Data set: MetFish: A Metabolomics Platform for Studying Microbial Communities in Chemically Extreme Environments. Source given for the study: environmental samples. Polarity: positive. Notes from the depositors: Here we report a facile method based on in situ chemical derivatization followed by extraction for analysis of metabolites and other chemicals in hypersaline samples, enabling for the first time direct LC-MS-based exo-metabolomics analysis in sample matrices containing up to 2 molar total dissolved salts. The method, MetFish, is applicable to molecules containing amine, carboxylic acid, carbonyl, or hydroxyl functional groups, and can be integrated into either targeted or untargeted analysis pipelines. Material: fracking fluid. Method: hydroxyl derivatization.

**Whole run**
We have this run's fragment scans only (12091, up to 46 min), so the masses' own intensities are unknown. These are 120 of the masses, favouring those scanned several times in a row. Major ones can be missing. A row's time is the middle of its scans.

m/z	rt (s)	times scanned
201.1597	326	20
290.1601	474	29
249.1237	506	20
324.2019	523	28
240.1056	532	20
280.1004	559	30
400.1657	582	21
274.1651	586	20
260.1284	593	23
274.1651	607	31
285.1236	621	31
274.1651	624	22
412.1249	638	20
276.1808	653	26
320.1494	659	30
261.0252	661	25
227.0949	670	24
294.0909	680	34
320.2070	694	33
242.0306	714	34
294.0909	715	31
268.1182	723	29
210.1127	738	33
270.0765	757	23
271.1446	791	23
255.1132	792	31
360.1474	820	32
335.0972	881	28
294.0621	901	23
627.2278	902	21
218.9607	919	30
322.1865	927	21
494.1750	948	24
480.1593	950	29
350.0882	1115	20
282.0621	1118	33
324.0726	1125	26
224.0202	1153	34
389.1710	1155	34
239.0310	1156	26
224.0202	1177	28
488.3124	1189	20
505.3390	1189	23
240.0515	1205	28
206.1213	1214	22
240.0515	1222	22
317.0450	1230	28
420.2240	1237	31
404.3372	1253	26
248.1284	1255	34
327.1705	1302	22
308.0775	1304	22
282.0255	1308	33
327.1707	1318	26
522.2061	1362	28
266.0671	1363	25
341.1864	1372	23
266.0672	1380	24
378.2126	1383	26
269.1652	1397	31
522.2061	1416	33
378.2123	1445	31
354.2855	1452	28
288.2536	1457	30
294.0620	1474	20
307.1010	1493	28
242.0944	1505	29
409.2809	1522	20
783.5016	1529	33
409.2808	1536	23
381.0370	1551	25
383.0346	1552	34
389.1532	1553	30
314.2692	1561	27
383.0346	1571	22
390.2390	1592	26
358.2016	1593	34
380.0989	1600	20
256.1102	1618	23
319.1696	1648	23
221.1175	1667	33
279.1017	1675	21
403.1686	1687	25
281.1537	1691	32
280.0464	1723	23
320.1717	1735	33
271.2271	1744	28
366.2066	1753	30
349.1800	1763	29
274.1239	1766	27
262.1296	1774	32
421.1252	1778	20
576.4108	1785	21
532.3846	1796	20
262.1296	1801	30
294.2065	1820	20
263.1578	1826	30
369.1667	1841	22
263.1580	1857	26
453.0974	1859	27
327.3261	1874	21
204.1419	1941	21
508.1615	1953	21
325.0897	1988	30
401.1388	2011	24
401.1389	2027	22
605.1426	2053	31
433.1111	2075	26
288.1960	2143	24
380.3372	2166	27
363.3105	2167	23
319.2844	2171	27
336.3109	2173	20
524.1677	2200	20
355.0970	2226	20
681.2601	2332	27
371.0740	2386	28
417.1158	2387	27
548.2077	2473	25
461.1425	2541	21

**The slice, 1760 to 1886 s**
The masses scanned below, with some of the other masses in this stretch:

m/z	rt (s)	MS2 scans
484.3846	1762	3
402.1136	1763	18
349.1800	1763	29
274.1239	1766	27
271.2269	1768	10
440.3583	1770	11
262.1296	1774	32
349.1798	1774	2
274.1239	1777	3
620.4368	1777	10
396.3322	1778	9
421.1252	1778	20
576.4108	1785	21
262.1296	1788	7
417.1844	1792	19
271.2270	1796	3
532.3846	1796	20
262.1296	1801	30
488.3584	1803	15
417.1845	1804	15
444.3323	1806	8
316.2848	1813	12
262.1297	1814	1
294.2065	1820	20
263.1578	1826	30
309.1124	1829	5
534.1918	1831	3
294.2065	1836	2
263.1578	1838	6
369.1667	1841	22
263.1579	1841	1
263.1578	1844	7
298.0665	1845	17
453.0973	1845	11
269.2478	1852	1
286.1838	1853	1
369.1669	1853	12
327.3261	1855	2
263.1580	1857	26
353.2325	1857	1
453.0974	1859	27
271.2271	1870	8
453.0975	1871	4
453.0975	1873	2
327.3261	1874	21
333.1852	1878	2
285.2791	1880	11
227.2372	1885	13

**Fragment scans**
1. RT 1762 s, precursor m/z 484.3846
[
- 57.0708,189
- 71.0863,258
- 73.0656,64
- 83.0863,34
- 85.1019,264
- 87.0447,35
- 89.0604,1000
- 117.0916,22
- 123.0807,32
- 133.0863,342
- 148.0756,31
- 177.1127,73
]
Tentatively CCCCCCCCCCOCCOCCOCCOCCOCCOCCOCCO or a related isomer (C24H50O8, [M+NH4]+). Likely class: Organooxygen compounds.
Assigned peaks:
  m/z 57.0708 C4H9+
  m/z 71.0863 C5H11+
  m/z 73.0656 C4H9O+
  m/z 85.1019 C6H13+
  m/z 89.0604 C4H9O2+
  m/z 133.0863 C6H13O3+
  m/z 177.1127 C8H17O4+

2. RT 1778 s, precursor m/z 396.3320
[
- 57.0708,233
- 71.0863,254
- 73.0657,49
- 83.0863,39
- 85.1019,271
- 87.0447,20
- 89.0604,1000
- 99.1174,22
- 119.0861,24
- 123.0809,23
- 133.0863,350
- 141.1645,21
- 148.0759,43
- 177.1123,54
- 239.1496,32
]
Tentatively 2-[2-[2-[2-(2-decoxyethoxy)ethoxy]ethoxy]ethoxy]ethanol, CCCCCCCCCCOCCOCCOCCOCCOCCO or a related isomer (C20H42O6, [M+NH4]+). Likely class: Organooxygen compounds.
Chance of each structure for C20H42O6 [M+NH4]+:
  2-[2-[2-[2-(2-decoxyethoxy)ethoxy]ethoxy]ethoxy]ethanol, CCCCCCCCCCOCCOCCOCCOCCOCCO 0.32
  CCCCC(C)CCCCOCCOCCOCCOCCOCCO 0.06
  CCCCCCC(C)CCOCCOCCOCCOCCOCCO 0.05
  CC(C)CCCCCCCOCCOCCOCCOCCOCCO 0.04
  CCCCCC(C)CCCOCCOCCOCCOCCOCCO 0.04
  not listed 0.49
Assigned peaks:
  m/z 57.0708 C4H9+
  m/z 71.0863 C5H11+
  m/z 73.0657 C4H9O+
  m/z 85.1019 C6H13+
  m/z 89.0604 C4H9O2+
  m/z 133.0863 C6H13O3+
  m/z 177.1123 C8H17O4+

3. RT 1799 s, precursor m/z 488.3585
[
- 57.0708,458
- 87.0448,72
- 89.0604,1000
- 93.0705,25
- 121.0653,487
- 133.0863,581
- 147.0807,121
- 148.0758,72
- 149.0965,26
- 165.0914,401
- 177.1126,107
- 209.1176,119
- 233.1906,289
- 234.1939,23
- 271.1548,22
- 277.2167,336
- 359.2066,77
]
Tentatively CC(C)(C)CC(C)(C)c1ccc(OCCOCCOCCOCCOCCOCCO)cc1 or a related isomer (C26H46O7, [M+NH4]+). Likely class: Benzene and substituted derivatives.
Chance of each structure for C26H46O7 [M+NH4]+:
  CC(C)(C)CC(C)(C)c1ccc(OCCOCCOCCOCCOCCOCCO)cc1 0.45
  not listed 0.55
Assigned peaks:
  m/z 57.0708 C4H9+
  m/z 87.0448 C4H7O2+
  m/z 121.0653 C8H9O+
  m/z 147.0807 C10H11O+
  m/z 165.0914 C10H13O2+
  m/z 209.1176 C12H17O3+
  m/z 233.1906 C16H25O+
  m/z 359.2066 C18H31O7+

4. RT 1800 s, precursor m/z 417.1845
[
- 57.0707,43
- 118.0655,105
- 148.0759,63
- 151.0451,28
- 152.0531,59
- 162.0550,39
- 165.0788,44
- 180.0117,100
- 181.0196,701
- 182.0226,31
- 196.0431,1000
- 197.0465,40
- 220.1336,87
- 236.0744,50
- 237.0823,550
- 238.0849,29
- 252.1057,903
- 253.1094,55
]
Ion C22H29N2O4S+, likely [M+H]+ of C22H28N2O4S; structure open.
Assigned peaks:
  m/z 57.0707 C4H9+
  m/z 118.0655 C8H8N+
  m/z 148.0759 C9H10NO+
  m/z 152.0531 C8H10NS+
  m/z 180.0117 C8H6NO2S+
  m/z 196.0431 C9H10NO2S+
  m/z 220.1336 C13H18NO2+
  m/z 236.0744 C12H14NO2S+
  m/z 252.1057 C13H18NO2S+

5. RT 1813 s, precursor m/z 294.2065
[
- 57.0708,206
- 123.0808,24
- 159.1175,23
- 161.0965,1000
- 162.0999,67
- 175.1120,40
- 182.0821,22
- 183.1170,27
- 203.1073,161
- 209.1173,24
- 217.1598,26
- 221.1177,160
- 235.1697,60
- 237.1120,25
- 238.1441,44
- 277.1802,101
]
Ion formula C17H28NO3+; adduct and structure open.
Assigned peaks:
  m/z 57.0708 C4H9+
  m/z 161.0965 C11H13O+
  m/z 221.1177 C13H17O3+ loss of C4H11N
  m/z 235.1697 C15H23O2+ loss of C2H5NO
  m/z 238.1441 C13H20NO3+ loss of C4H8
  m/z 277.1802 C17H25O3+ loss of NH3

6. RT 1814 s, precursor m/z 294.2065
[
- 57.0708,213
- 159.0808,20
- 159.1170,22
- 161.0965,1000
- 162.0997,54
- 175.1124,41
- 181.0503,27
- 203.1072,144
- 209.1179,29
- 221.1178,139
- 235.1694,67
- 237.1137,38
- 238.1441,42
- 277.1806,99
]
Ion formula C17H28NO3+; adduct and structure open.
Assigned peaks:
  m/z 57.0708 C4H9+
  m/z 161.0965 C11H13O+
  m/z 175.1124 C12H15O+
  m/z 221.1178 C13H17O3+ loss of C4H11N
  m/z 235.1694 C15H23O2+ loss of C2H5NO
  m/z 238.1441 C13H20NO3+ loss of C4H8
  m/z 277.1806 C17H25O3+ loss of NH3

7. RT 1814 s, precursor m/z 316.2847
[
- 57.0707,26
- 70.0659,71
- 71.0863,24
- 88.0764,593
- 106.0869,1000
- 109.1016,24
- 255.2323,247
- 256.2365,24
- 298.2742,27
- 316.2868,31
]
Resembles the [M+H]+ spectrum of Lauryl diethanolamide (CCCCCCCCCCCC(=O)N(CCO)CCO, m/z 288.2533); the precursor differs by +C2H4. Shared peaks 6, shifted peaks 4. That gives C18H37NO3 ([M+H]+). Reads as C2H4 more (chain two carbons longer, or two methyls).
Assigned peaks:
  m/z 57.0707 C4H9+
  m/z 70.0659 C4H8N+
  m/z 71.0863 C5H11+
  m/z 88.0764 C4H10NO+
  m/z 106.0869 C4H12NO2+
  m/z 109.1016 C8H13+
  m/z 255.2323 C16H31O2+ loss of C2H7NO
  m/z 298.2742 C18H36NO2+ loss of H2O
  m/z 316.2868 C18H38NO3+ (precursor)

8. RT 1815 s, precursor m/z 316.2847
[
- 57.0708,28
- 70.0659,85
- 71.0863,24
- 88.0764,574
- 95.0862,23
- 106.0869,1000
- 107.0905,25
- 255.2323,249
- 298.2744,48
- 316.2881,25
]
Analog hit: Lauryl diethanolamide | CCCCCCCCCCCC(=O)N(CCO)CCO | [M+H]+ | delta +28.0313 | +C2H4. 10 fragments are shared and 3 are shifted. Ion C18H38NO3+, neutral C18H37NO3. Suggests C2H4 more (chain two carbons longer, or two methyls).
Assigned peaks:
  m/z 57.0708 C4H9+
  m/z 70.0659 C4H8N+
  m/z 71.0863 C5H11+
  m/z 88.0764 C4H10NO+
  m/z 95.0862 C7H11+
  m/z 106.0869 C4H12NO2+
  m/z 255.2323 C16H31O2+ loss of C2H7NO
  m/z 298.2744 C18H36NO2+ loss of H2O
  m/z 316.2881 C18H38NO3+ (precursor)

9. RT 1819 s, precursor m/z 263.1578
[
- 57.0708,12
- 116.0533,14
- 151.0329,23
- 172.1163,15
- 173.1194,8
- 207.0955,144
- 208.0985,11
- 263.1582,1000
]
Ion C15H23N2S+, likely [M+H]+ of C15H22N2S; structure open.
Chance of each structure for C15H22N2S [M+H]+:
  N,N-dibutyl-1,3-benzothiazol-2-amine, CCCCN(CCCC)c1nc2ccccc2s1 0.31
  1-butyl-2-butylsulfanylbenzimidazole, CCCCSc1nc2ccccc2n1CCCC 0.03
  not listed 0.66
Assigned peaks:
  m/z 57.0708 C4H9+
  m/z 116.0533 C5H10NS+
  m/z 151.0329 C7H7N2S+
  m/z 172.1163 C9H18NS+ loss of C6H5N
  m/z 207.0955 C11H15N2S+ loss of C4H8
  m/z 263.1582 C15H23N2S+ (precursor)

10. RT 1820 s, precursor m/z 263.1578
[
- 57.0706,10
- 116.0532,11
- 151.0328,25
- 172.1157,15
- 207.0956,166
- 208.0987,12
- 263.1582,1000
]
Ion C15H23N2S+, likely [M+H]+ of C15H22N2S; structure open.
Chance of each structure for C15H22N2S [M+H]+:
  N,N-dibutyl-1,3-benzothiazol-2-amine, CCCCN(CCCC)c1nc2ccccc2s1 0.31
  1-butyl-2-butylsulfanylbenzimidazole, CCCCSc1nc2ccccc2n1CCCC 0.03
  not listed 0.66
Assigned peaks:
  m/z 57.0706 C4H9+
  m/z 116.0532 C5H10NS+
  m/z 151.0328 C7H7N2S+
  m/z 172.1157 C9H18NS+ loss of C6H5N
  m/z 207.0956 C11H15N2S+ loss of C4H8
  m/z 263.1582 C15H23N2S+ (precursor)

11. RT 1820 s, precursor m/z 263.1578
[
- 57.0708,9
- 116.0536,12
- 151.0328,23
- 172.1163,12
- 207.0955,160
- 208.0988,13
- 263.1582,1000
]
Ion C15H23N2S+, likely [M+H]+ of C15H22N2S; structure open.
Chance of each structure for C15H22N2S [M+H]+:
  N,N-dibutyl-1,3-benzothiazol-2-amine, CCCCN(CCCC)c1nc2ccccc2s1 0.31
  1-butyl-2-butylsulfanylbenzimidazole, CCCCSc1nc2ccccc2n1CCCC 0.03
  not listed 0.66
Assigned peaks:
  m/z 57.0708 C4H9+
  m/z 116.0536 C5H10NS+
  m/z 151.0328 C7H7N2S+
  m/z 172.1163 C9H18NS+ loss of C6H5N
  m/z 207.0955 C11H15N2S+ loss of C4H8
  m/z 263.1582 C15H23N2S+ (precursor)

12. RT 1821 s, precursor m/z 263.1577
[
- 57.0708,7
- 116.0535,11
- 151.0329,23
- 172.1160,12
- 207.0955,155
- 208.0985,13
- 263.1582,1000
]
Ion C15H23N2S+, likely [M+H]+ of C15H22N2S; structure open.
Chance of each structure for C15H22N2S [M+H]+:
  N,N-dibutyl-1,3-benzothiazol-2-amine, CCCCN(CCCC)c1nc2ccccc2s1 0.31
  1-butyl-2-butylsulfanylbenzimidazole, CCCCSc1nc2ccccc2n1CCCC 0.03
  not listed 0.66
Assigned peaks:
  m/z 57.0708 C4H9+
  m/z 116.0535 C5H10NS+
  m/z 151.0329 C7H7N2S+
  m/z 172.1160 C9H18NS+ loss of C6H5N
  m/z 207.0955 C11H15N2S+ loss of C4H8
  m/z 263.1582 C15H23N2S+ (precursor)

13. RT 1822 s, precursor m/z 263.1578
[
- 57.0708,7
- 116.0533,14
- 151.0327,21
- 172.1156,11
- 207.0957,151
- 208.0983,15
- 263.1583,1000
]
Ion C15H23N2S+, likely [M+H]+ of C15H22N2S; structure open.
Chance of each structure for C15H22N2S [M+H]+:
  N,N-dibutyl-1,3-benzothiazol-2-amine, CCCCN(CCCC)c1nc2ccccc2s1 0.31
  1-butyl-2-butylsulfanylbenzimidazole, CCCCSc1nc2ccccc2n1CCCC 0.03
  not listed 0.66
Assigned peaks:
  m/z 57.0708 C4H9+
  m/z 116.0533 C5H10NS+
  m/z 151.0327 C7H7N2S+
  m/z 172.1156 C9H18NS+ loss of C6H5N
  m/z 207.0957 C11H15N2S+ loss of C4H8
  m/z 263.1583 C15H23N2S+ (precursor)

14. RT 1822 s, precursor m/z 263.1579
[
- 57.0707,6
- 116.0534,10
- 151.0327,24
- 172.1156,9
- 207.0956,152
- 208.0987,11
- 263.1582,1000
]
Ion C15H23N2S+, likely [M+H]+ of C15H22N2S; structure open.
Chance of each structure for C15H22N2S [M+H]+:
  N,N-dibutyl-1,3-benzothiazol-2-amine, CCCCN(CCCC)c1nc2ccccc2s1 0.31
  1-butyl-2-butylsulfanylbenzimidazole, CCCCSc1nc2ccccc2n1CCCC 0.03
  not listed 0.66
Assigned peaks:
  m/z 116.0534 C5H10NS+
  m/z 151.0327 C7H7N2S+
  m/z 172.1156 C9H18NS+ loss of C6H5N
  m/z 207.0956 C11H15N2S+ loss of C4H8
  m/z 263.1582 C15H23N2S+ (precursor)

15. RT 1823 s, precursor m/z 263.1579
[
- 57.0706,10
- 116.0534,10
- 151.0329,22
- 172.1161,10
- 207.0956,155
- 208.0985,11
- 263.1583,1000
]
Ion C15H23N2S+, likely [M+H]+ of C15H22N2S; structure open.
Chance of each structure for C15H22N2S [M+H]+:
  N,N-dibutyl-1,3-benzothiazol-2-amine, CCCCN(CCCC)c1nc2ccccc2s1 0.31
  1-butyl-2-butylsulfanylbenzimidazole, CCCCSc1nc2ccccc2n1CCCC 0.03
  not listed 0.66
Assigned peaks:
  m/z 57.0706 C4H9+
  m/z 116.0534 C5H10NS+
  m/z 151.0329 C7H7N2S+
  m/z 172.1161 C9H18NS+ loss of C6H5N
  m/z 207.0956 C11H15N2S+ loss of C4H8
  m/z 263.1583 C15H23N2S+ (precursor)

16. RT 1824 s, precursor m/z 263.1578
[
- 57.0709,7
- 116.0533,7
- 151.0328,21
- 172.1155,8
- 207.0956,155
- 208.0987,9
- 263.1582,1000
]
Ion C15H23N2S+, likely [M+H]+ of C15H22N2S; structure open.
Chance of each structure for C15H22N2S [M+H]+:
  N,N-dibutyl-1,3-benzothiazol-2-amine, CCCCN(CCCC)c1nc2ccccc2s1 0.31
  1-butyl-2-butylsulfanylbenzimidazole, CCCCSc1nc2ccccc2n1CCCC 0.03
  not listed 0.66
Assigned peaks:
  m/z 57.0709 C4H9+
  m/z 116.0533 C5H10NS+
  m/z 151.0328 C7H7N2S+
  m/z 172.1155 C9H18NS+ loss of C6H5N
  m/z 207.0956 C11H15N2S+ loss of C4H8
  m/z 263.1582 C15H23N2S+ (precursor)

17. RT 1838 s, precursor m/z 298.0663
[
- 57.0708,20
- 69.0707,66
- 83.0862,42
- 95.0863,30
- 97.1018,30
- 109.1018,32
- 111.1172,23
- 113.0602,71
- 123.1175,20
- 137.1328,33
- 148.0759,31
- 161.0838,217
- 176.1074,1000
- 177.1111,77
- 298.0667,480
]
Low-mass fragments fit 69.0707 C5H9+. Tentative formulas, best first: C14H17ClNO2S+ 0.29. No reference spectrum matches.

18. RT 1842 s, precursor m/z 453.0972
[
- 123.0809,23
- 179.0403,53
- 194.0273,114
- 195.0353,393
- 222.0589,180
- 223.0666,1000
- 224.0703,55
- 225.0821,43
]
Likely siloxane background ion.

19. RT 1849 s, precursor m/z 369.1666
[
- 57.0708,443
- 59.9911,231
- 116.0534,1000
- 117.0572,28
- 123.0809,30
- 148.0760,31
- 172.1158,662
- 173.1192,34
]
Low-mass fragments fit 57.0708 C4H9+. Tentative formulas, best first: C14H29N2O7S+ 0.12. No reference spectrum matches.

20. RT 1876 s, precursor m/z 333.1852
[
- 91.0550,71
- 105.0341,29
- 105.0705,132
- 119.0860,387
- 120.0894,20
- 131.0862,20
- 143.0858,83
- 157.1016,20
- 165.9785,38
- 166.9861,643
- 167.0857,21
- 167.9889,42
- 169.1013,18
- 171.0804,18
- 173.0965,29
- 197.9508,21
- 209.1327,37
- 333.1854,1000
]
Ion formula C23H25O2+; adduct and structure open. A better scan would help confirm this.
Assigned peaks:
  m/z 91.0550 C7H7+
  m/z 105.0341 C7H5O+
  m/z 105.0705 C8H9+
  m/z 119.0860 C9H11+
  m/z 143.0858 C11H11+
  m/z 173.0965 C12H13O+
  m/z 209.1327 C16H17+
  m/z 333.1854 C23H25O2+ (precursor)

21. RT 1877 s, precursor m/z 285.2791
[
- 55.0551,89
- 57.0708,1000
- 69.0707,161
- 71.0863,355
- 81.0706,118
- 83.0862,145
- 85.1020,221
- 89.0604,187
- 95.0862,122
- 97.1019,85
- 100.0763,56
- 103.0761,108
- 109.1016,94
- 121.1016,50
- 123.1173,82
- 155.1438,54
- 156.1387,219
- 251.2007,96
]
Tentatively stearic acid, CCCCCCCCCCCCCCCCCC(=O)O or a related isomer (C18H36O2, [M+H]+). Likely class: Fatty Acyls.
Assigned peaks:
  m/z 55.0551 C4H7+
  m/z 57.0708 C4H9+
  m/z 69.0707 C5H9+
  m/z 71.0863 C5H11+
  m/z 81.0706 C6H9+
  m/z 83.0862 C6H11+
  m/z 85.1020 C6H13+
  m/z 95.0862 C7H11+
  m/z 97.1019 C7H13+
  m/z 103.0761 C5H11O2+
  m/z 109.1016 C8H13+
  m/z 121.1016 C9H13+
  m/z 123.1173 C9H15+
  m/z 155.1438 C10H19O+

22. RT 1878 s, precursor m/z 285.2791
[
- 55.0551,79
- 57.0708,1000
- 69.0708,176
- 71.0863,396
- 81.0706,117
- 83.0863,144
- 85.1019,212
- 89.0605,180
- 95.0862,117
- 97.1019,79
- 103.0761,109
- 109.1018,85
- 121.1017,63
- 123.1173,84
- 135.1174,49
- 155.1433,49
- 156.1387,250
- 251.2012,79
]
Tentatively the lipid FA 16:0 ethyl ester (C18H36O2, [M+H]+).
Assigned peaks:
  m/z 55.0551 C4H7+
  m/z 57.0708 C4H9+
  m/z 69.0708 C5H9+
  m/z 71.0863 C5H11+
  m/z 81.0706 C6H9+
  m/z 83.0863 C6H11+
  m/z 85.1019 C6H13+
  m/z 95.0862 C7H11+
  m/z 97.1019 C7H13+
  m/z 103.0761 C5H11O2+
  m/z 109.1018 C8H13+
  m/z 121.1017 C9H13+
  m/z 123.1173 C9H15+
  m/z 135.1174 C10H15+
  m/z 155.1433 C10H19O+

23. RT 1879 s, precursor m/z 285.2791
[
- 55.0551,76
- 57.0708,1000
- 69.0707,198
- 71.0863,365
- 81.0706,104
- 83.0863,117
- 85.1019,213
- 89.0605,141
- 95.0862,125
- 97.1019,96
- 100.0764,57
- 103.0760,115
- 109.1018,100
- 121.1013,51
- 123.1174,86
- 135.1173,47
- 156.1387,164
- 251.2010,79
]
Tentatively stearic acid, CCCCCCCCCCCCCCCCCC(=O)O or a related isomer (C18H36O2, [M+H]+). Likely class: Fatty Acyls.
Assigned peaks:
  m/z 55.0551 C4H7+
  m/z 57.0708 C4H9+
  m/z 69.0707 C5H9+
  m/z 71.0863 C5H11+
  m/z 81.0706 C6H9+
  m/z 83.0863 C6H11+
  m/z 85.1019 C6H13+
  m/z 95.0862 C7H11+
  m/z 97.1019 C7H13+
  m/z 103.0760 C5H11O2+
  m/z 109.1018 C8H13+
  m/z 121.1013 C9H13+
  m/z 123.1174 C9H15+
  m/z 135.1173 C10H15+

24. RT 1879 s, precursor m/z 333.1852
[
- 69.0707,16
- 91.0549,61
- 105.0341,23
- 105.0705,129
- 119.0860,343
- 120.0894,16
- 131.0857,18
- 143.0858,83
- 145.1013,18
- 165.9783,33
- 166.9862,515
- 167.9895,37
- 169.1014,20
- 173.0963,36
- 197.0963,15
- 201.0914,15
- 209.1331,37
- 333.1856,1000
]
Ion formula C23H25O2+; adduct and structure open.
Assigned peaks:
  m/z 91.0549 C7H7+
  m/z 105.0341 C7H5O+
  m/z 105.0705 C8H9+
  m/z 119.0860 C9H11+
  m/z 143.0858 C11H11+
  m/z 173.0963 C12H13O+
  m/z 209.1331 C16H17+
  m/z 333.1856 C23H25O2+ (precursor)

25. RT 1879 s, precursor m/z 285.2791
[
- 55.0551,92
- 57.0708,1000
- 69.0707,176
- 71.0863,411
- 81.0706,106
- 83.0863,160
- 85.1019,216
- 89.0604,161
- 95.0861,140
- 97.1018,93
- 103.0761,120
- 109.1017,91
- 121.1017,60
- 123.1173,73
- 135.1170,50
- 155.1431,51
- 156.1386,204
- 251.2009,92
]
Tentatively stearic acid, CCCCCCCCCCCCCCCCCC(=O)O or a related isomer (C18H36O2, [M+H]+). Likely class: Fatty Acyls.
Assigned peaks:
  m/z 55.0551 C4H7+
  m/z 57.0708 C4H9+
  m/z 69.0707 C5H9+
  m/z 71.0863 C5H11+
  m/z 81.0706 C6H9+
  m/z 83.0863 C6H11+
  m/z 85.1019 C6H13+
  m/z 95.0861 C7H11+
  m/z 97.1018 C7H13+
  m/z 103.0761 C5H11O2+
  m/z 109.1017 C8H13+
  m/z 121.1017 C9H13+
  m/z 123.1173 C9H15+
  m/z 135.1170 C10H15+
  m/z 155.1431 C10H19O+

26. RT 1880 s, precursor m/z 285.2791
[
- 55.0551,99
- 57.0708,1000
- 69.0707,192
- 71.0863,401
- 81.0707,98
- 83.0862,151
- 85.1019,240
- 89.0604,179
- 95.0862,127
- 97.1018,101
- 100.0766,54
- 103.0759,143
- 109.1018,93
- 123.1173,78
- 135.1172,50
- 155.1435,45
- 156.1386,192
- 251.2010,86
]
Tentatively stearic acid, CCCCCCCCCCCCCCCCCC(=O)O or a related isomer (C18H36O2, [M+H]+). Likely class: Fatty Acyls.
Assigned peaks:
  m/z 55.0551 C4H7+
  m/z 57.0708 C4H9+
  m/z 69.0707 C5H9+
  m/z 71.0863 C5H11+
  m/z 81.0707 C6H9+
  m/z 83.0862 C6H11+
  m/z 85.1019 C6H13+
  m/z 95.0862 C7H11+
  m/z 97.1018 C7H13+
  m/z 103.0759 C5H11O2+
  m/z 109.1018 C8H13+
  m/z 123.1173 C9H15+
  m/z 135.1172 C10H15+
  m/z 155.1435 C10H19O+

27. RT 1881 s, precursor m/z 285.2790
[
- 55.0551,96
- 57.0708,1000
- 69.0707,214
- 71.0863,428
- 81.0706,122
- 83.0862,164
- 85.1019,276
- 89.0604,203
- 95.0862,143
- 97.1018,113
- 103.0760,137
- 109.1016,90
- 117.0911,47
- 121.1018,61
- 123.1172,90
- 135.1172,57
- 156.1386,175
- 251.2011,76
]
Tentatively stearic acid, CCCCCCCCCCCCCCCCCC(=O)O or a related isomer (C18H36O2, [M+H]+). Likely class: Fatty Acyls.
Assigned peaks:
  m/z 55.0551 C4H7+
  m/z 57.0708 C4H9+
  m/z 69.0707 C5H9+
  m/z 71.0863 C5H11+
  m/z 81.0706 C6H9+
  m/z 83.0862 C6H11+
  m/z 85.1019 C6H13+
  m/z 95.0862 C7H11+
  m/z 97.1018 C7H13+
  m/z 103.0760 C5H11O2+
  m/z 109.1016 C8H13+
  m/z 117.0911 C6H13O2+
  m/z 121.1018 C9H13+
  m/z 123.1172 C9H15+
  m/z 135.1172 C10H15+

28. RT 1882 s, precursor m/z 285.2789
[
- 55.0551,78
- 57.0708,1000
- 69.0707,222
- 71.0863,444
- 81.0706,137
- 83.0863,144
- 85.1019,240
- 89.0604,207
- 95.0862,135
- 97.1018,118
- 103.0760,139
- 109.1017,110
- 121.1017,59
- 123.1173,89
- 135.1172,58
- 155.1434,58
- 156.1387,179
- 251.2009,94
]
Tentatively the lipid FA 16:0 ethyl ester (C18H36O2, [M+H]+).
Assigned peaks:
  m/z 55.0551 C4H7+
  m/z 57.0708 C4H9+
  m/z 69.0707 C5H9+
  m/z 71.0863 C5H11+
  m/z 81.0706 C6H9+
  m/z 83.0863 C6H11+
  m/z 85.1019 C6H13+
  m/z 95.0862 C7H11+
  m/z 97.1018 C7H13+
  m/z 103.0760 C5H11O2+
  m/z 109.1017 C8H13+
  m/z 121.1017 C9H13+
  m/z 123.1173 C9H15+
  m/z 135.1172 C10H15+
  m/z 155.1434 C10H19O+

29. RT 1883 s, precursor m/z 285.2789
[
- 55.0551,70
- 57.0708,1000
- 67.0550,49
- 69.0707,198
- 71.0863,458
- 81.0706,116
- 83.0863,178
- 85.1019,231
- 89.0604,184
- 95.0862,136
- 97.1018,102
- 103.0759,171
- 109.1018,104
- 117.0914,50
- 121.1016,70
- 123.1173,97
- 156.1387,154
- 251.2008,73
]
Tentatively the lipid FA 16:0 ethyl ester (C18H36O2, [M+H]+).
Assigned peaks:
  m/z 55.0551 C4H7+
  m/z 57.0708 C4H9+
  m/z 67.0550 C5H7+
  m/z 69.0707 C5H9+
  m/z 71.0863 C5H11+
  m/z 81.0706 C6H9+
  m/z 83.0863 C6H11+
  m/z 85.1019 C6H13+
  m/z 95.0862 C7H11+
  m/z 97.1018 C7H13+
  m/z 103.0759 C5H11O2+
  m/z 109.1018 C8H13+
  m/z 117.0914 C6H13O2+
  m/z 121.1016 C9H13+
  m/z 123.1173 C9H15+

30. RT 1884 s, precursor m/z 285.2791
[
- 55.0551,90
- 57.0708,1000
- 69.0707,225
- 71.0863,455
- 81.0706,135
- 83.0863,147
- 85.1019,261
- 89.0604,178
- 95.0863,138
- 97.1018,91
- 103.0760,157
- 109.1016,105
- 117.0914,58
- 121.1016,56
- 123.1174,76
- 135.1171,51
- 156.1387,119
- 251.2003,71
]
Tentatively stearic acid, CCCCCCCCCCCCCCCCCC(=O)O or a related isomer (C18H36O2, [M+H]+). Likely class: Fatty Acyls.
Assigned peaks:
  m/z 55.0551 C4H7+
  m/z 57.0708 C4H9+
  m/z 69.0707 C5H9+
  m/z 71.0863 C5H11+
  m/z 81.0706 C6H9+
  m/z 83.0863 C6H11+
  m/z 85.1019 C6H13+
  m/z 95.0863 C7H11+
  m/z 97.1018 C7H13+
  m/z 103.0760 C5H11O2+
  m/z 109.1016 C8H13+
  m/z 117.0914 C6H13O2+
  m/z 121.1016 C9H13+
  m/z 123.1174 C9H15+
  m/z 135.1171 C10H15+

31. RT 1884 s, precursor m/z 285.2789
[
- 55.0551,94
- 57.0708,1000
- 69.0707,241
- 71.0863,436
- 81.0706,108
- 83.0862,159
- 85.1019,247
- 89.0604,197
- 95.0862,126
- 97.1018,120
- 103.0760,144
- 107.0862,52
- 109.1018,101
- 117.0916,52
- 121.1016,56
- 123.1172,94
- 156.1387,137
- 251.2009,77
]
Tentatively the lipid FA 16:0 ethyl ester (C18H36O2, [M+H]+).
Assigned peaks:
  m/z 55.0551 C4H7+
  m/z 57.0708 C4H9+
  m/z 69.0707 C5H9+
  m/z 71.0863 C5H11+
  m/z 81.0706 C6H9+
  m/z 83.0862 C6H11+
  m/z 85.1019 C6H13+
  m/z 95.0862 C7H11+
  m/z 97.1018 C7H13+
  m/z 103.0760 C5H11O2+
  m/z 107.0862 C8H11+
  m/z 109.1018 C8H13+
  m/z 117.0916 C6H13O2+
  m/z 121.1016 C9H13+
  m/z 123.1172 C9H15+

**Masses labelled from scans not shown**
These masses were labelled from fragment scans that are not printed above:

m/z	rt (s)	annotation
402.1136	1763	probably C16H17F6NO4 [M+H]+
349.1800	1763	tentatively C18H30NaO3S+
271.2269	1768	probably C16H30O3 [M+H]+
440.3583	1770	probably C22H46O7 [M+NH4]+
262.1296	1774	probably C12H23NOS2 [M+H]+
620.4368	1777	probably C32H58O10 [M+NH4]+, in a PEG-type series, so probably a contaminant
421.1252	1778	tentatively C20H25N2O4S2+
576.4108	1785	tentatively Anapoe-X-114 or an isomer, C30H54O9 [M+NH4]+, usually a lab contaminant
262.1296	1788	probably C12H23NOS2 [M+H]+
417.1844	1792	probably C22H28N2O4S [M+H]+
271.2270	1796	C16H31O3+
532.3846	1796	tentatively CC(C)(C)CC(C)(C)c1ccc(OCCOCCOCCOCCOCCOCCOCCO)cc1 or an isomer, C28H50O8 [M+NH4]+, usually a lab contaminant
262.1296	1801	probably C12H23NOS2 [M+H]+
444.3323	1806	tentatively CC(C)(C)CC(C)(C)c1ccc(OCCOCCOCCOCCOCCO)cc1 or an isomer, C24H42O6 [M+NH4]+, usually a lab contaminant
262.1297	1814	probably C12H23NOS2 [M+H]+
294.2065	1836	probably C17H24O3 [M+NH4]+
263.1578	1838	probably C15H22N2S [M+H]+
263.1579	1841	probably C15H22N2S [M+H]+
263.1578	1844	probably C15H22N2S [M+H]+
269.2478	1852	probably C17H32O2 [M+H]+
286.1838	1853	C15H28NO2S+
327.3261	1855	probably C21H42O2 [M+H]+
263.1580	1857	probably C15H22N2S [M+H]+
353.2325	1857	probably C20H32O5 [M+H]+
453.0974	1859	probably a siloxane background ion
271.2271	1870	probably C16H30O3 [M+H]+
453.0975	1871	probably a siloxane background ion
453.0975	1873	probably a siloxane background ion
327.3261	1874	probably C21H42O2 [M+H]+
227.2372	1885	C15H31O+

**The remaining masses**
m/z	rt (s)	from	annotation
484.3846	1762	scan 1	tentatively CCCCCCCCCCOCCOCCOCCOCCOCCOCCOCCO or an isomer, C24H50O8 [M+NH4]+, usually a lab contaminant
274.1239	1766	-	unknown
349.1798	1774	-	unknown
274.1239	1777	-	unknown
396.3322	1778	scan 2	tentatively 2-[2-[2-[2-(2-decoxyethoxy)ethoxy]ethoxy]ethoxy]ethanol or an isomer, C20H42O6 [M+NH4]+, usually a lab contaminant
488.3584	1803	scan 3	tentatively CC(C)(C)CC(C)(C)c1ccc(OCCOCCOCCOCCOCCOCCO)cc1 or an isomer, C26H46O7 [M+NH4]+, usually a lab contaminant
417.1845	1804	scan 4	probably C22H28N2O4S [M+H]+
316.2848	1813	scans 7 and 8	probably C18H37NO3 [M+H]+
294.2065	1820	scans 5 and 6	C17H28NO3+
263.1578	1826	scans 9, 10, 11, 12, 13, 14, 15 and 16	probably C15H22N2S [M+H]+
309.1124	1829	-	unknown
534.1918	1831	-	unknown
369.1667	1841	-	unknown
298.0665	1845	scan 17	unknown
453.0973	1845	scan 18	probably a siloxane background ion
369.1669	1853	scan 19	unknown
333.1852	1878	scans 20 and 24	probably C23H25O2+
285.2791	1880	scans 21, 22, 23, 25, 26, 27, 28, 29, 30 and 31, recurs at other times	tentatively stearic acid or an isomer, C18H36O2 [M+H]+ (perhaps background, or a peak's tail)